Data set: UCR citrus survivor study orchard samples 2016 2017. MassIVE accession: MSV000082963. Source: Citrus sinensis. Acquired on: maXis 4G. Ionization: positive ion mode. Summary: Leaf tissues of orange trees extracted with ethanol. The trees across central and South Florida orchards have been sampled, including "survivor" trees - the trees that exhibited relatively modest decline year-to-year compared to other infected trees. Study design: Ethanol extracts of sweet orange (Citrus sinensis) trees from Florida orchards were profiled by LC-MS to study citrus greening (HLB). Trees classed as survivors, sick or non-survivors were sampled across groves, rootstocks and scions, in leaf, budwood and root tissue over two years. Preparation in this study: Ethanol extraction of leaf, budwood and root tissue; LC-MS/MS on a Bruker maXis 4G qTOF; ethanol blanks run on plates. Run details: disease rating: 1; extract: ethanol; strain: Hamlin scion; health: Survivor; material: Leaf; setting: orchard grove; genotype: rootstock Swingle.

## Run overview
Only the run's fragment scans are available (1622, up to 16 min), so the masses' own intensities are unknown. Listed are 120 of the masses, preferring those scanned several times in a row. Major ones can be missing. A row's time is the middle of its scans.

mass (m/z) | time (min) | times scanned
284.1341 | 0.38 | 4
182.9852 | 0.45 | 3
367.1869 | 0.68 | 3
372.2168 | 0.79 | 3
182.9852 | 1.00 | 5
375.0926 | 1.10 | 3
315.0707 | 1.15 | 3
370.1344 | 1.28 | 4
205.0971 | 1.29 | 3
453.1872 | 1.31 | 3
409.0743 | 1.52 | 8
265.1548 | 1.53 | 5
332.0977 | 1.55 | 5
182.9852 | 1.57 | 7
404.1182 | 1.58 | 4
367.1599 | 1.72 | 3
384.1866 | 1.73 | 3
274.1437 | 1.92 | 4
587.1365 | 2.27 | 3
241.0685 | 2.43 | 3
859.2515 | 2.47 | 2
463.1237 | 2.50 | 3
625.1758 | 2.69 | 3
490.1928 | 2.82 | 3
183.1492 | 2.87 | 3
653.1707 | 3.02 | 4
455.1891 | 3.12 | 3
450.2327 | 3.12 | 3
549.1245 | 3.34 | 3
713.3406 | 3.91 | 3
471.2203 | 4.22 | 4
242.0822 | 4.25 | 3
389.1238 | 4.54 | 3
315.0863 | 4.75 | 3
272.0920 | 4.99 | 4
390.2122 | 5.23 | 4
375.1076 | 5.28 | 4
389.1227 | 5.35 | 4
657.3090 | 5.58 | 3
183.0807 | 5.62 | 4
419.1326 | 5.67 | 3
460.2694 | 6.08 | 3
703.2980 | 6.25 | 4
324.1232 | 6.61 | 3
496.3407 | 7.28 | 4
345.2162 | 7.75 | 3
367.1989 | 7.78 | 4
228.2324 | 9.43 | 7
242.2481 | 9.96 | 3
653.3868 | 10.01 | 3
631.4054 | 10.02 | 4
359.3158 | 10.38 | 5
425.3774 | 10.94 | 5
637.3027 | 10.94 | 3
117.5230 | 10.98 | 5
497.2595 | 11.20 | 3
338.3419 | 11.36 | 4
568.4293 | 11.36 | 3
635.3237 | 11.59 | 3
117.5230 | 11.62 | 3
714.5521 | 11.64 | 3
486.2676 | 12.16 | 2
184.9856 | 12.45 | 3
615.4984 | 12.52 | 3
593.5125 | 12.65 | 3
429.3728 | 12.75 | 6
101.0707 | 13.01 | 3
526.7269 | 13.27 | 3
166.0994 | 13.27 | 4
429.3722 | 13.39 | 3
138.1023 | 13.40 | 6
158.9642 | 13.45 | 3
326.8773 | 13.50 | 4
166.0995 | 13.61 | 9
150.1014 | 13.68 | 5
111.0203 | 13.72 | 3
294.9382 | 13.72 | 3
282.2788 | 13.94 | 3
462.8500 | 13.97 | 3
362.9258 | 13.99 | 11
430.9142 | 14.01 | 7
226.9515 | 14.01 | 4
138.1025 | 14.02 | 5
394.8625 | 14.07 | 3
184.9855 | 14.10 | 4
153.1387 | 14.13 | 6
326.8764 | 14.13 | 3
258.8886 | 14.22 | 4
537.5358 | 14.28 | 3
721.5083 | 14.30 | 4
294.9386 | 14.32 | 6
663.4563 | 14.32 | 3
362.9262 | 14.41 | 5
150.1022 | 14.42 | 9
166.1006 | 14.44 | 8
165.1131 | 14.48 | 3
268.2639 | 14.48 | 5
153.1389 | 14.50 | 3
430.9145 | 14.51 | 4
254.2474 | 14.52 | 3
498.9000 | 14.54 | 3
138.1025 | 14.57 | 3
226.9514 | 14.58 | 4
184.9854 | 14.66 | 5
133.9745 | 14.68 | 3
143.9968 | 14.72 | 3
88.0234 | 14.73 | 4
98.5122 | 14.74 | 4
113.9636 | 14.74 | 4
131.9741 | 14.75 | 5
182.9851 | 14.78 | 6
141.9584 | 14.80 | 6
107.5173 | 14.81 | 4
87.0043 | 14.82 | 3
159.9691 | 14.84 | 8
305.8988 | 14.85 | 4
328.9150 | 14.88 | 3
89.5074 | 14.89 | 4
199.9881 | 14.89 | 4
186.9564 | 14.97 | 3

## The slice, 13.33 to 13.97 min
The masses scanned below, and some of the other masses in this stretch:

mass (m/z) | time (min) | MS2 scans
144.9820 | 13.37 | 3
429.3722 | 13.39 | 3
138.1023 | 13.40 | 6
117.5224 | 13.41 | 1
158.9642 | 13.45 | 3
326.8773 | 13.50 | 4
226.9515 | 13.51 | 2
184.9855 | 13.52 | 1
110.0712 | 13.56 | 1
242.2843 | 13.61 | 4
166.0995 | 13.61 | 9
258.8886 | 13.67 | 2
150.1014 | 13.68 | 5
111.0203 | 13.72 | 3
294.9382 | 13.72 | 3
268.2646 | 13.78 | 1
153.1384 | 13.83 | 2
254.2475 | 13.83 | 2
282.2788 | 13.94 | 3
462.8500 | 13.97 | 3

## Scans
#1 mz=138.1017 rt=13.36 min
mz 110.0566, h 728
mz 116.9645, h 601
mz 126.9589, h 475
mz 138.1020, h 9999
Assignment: The ion is C7H12N3+. A better scan would help confirm this.

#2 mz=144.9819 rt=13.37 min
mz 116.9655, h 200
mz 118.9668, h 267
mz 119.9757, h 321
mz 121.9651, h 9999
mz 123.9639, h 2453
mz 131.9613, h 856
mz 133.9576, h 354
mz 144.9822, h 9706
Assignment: Likely inorganic or metal-containing ion. Estimated probability 0.80.

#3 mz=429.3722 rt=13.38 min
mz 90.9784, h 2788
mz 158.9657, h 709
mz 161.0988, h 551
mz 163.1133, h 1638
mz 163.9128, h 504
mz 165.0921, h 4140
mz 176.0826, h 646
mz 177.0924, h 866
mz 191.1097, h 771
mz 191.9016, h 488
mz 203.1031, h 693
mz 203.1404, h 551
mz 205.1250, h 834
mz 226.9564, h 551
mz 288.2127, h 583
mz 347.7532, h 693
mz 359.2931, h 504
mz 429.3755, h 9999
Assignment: Ion formula probably C29H49O2+.

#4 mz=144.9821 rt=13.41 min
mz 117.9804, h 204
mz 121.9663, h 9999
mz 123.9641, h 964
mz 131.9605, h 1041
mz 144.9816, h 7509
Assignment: Likely inorganic or metal-containing ion. Estimated probability 0.80.

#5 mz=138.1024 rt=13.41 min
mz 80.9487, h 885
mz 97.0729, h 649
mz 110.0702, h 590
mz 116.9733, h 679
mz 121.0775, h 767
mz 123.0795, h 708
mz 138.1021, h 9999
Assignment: Ion formula probably C7H12N3+.

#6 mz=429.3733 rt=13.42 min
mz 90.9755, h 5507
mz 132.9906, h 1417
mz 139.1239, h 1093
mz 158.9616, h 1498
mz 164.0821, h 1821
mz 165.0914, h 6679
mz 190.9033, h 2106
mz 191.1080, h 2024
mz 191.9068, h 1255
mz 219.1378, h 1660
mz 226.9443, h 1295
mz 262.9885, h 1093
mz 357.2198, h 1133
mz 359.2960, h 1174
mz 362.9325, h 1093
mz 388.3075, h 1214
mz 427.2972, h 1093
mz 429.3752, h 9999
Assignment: Ion formula probably C29H49O2+.

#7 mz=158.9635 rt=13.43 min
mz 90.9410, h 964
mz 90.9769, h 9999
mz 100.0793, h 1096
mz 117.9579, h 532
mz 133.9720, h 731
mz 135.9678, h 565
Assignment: Likely salt cluster ion. Estimated probability 0.80.

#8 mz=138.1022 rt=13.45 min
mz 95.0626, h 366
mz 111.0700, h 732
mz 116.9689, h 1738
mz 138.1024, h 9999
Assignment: Ion formula probably C7H12N3+.

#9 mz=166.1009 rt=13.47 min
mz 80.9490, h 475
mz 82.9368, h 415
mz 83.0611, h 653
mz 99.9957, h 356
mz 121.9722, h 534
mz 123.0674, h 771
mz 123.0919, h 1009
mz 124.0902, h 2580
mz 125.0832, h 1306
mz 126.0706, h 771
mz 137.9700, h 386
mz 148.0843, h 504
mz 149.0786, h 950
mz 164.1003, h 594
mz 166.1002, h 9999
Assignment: Losses from the precursor: C2H2O to 124.0902. No confident formula. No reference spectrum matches.

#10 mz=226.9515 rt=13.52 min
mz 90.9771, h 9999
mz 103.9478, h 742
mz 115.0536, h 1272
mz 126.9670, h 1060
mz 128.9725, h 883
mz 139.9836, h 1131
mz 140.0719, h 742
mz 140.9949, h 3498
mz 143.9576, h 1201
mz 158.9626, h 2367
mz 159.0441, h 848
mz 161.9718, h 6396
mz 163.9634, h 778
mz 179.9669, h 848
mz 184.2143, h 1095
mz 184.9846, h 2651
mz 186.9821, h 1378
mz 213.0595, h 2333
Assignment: Likely salt cluster ion. Estimated probability 0.80.

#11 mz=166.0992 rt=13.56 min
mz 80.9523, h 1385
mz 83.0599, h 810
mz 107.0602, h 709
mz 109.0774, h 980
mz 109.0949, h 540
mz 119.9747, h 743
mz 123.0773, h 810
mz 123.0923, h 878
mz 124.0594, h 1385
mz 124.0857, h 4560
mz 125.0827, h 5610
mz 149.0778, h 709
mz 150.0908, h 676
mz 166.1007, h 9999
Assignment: Losses from the precursor: HNCO to 123.0923. Low-mass fragments fit 123.0923 C7H11N2+. No confident formula. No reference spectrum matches.

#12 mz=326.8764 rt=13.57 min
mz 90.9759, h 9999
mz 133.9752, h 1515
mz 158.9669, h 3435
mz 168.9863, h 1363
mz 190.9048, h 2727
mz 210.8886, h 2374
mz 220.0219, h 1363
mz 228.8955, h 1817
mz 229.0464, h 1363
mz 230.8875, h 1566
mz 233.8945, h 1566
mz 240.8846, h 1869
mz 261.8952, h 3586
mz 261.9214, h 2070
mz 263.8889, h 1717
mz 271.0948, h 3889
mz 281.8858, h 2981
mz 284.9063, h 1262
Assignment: Likely inorganic or metal-containing ion. A better scan would help confirm this. Estimated probability 0.75.

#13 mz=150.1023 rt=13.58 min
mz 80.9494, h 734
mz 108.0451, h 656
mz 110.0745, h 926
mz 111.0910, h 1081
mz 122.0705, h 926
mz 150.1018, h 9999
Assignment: Likely formula C8H11N3 ([M+H]+, ion C8H12N3+).

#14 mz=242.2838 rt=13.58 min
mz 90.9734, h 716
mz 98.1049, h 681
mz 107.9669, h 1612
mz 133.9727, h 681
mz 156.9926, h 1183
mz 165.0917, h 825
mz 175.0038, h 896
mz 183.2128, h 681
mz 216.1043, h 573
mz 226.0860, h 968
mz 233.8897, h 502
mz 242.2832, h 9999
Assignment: Ion formula probably C16H36N+.

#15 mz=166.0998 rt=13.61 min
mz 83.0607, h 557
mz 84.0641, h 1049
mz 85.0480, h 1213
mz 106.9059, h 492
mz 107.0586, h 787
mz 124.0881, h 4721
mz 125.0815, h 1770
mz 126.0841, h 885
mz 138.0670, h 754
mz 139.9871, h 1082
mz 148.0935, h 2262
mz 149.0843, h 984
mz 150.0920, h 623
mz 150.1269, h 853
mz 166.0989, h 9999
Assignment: Losses from the precursor: C2H2O to 124.0881. No confident formula. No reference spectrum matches.

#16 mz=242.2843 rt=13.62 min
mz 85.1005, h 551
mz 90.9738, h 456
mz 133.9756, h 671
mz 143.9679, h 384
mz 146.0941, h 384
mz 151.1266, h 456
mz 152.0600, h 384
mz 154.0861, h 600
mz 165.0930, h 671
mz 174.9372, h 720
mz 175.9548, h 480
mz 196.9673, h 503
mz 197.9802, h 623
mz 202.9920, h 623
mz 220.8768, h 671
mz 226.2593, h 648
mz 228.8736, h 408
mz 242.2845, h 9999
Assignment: Ion formula probably C16H36N+.

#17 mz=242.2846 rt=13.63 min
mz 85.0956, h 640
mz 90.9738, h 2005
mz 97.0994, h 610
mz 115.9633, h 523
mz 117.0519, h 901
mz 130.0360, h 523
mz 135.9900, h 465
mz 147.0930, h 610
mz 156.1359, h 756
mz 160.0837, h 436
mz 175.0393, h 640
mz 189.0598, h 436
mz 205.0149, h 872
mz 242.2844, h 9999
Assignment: Ion formula probably C16H36N+.

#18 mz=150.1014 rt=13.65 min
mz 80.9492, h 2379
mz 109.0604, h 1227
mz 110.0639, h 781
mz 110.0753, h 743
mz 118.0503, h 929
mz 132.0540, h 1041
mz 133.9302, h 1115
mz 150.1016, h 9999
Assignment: Ion formula probably C8H12N3+. A better scan would help confirm this.

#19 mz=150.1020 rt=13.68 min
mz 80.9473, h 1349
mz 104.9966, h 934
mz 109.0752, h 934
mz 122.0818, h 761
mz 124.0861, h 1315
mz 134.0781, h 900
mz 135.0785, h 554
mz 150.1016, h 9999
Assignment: The ion is C8H12N3+. A better scan would help confirm this.

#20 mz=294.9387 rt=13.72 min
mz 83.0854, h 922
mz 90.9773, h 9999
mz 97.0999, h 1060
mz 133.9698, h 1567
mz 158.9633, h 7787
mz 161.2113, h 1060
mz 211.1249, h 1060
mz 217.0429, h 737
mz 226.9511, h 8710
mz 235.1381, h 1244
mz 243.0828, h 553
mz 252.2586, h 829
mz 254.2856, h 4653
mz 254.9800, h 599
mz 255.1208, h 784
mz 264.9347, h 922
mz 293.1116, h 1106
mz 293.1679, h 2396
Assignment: Likely salt cluster ion. Estimated probability 0.80.

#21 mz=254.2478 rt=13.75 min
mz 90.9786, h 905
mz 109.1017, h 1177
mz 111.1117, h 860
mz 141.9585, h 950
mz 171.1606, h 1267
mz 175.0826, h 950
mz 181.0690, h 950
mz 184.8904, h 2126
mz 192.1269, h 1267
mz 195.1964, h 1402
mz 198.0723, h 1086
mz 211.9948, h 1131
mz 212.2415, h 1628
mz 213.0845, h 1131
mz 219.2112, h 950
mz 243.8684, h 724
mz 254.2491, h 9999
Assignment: Ion formula probably C16H32NO+. A better scan would help confirm this.

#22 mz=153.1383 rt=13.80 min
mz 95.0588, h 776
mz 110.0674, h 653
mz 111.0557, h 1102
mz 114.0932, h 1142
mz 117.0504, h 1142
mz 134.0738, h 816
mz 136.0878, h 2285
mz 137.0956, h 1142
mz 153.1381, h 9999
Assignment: Ion formula probably C9H17N2+. A better scan would help confirm this.

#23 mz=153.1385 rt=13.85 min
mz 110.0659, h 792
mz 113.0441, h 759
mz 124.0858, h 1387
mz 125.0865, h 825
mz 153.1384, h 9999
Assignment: Ion formula probably C9H17N2+.

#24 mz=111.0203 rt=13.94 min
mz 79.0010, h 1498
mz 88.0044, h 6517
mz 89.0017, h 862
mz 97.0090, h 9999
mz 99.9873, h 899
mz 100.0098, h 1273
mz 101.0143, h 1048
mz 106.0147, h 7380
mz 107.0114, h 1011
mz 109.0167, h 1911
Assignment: Ion formula probably C2H8O3P+. A better scan would help confirm this.

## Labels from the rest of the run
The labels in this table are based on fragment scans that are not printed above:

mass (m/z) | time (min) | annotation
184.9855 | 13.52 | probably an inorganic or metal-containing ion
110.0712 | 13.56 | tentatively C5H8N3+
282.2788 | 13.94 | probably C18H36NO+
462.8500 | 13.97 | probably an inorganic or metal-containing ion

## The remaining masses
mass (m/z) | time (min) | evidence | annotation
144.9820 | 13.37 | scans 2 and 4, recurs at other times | probably an inorganic or metal-containing ion (perhaps background, or a peak's tail)
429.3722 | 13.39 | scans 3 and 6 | tentatively C29H49O2+
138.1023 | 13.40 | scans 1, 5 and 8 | probably C7H12N3+
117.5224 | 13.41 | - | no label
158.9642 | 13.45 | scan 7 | probably a salt cluster ion
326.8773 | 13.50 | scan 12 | probably an inorganic or metal-containing ion
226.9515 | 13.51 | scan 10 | probably a salt cluster ion
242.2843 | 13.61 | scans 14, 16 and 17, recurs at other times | tentatively C16H36N+ (perhaps background, or a peak's tail)
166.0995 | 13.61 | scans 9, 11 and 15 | no label
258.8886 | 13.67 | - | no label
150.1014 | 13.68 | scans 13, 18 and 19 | probably C8H11N3 [M+H]+
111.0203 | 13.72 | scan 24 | tentatively C2H8O3P+
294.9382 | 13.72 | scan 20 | probably a salt cluster ion
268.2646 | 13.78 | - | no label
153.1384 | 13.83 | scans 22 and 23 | tentatively C9H17N2+
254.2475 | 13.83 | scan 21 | tentatively C16H32NO+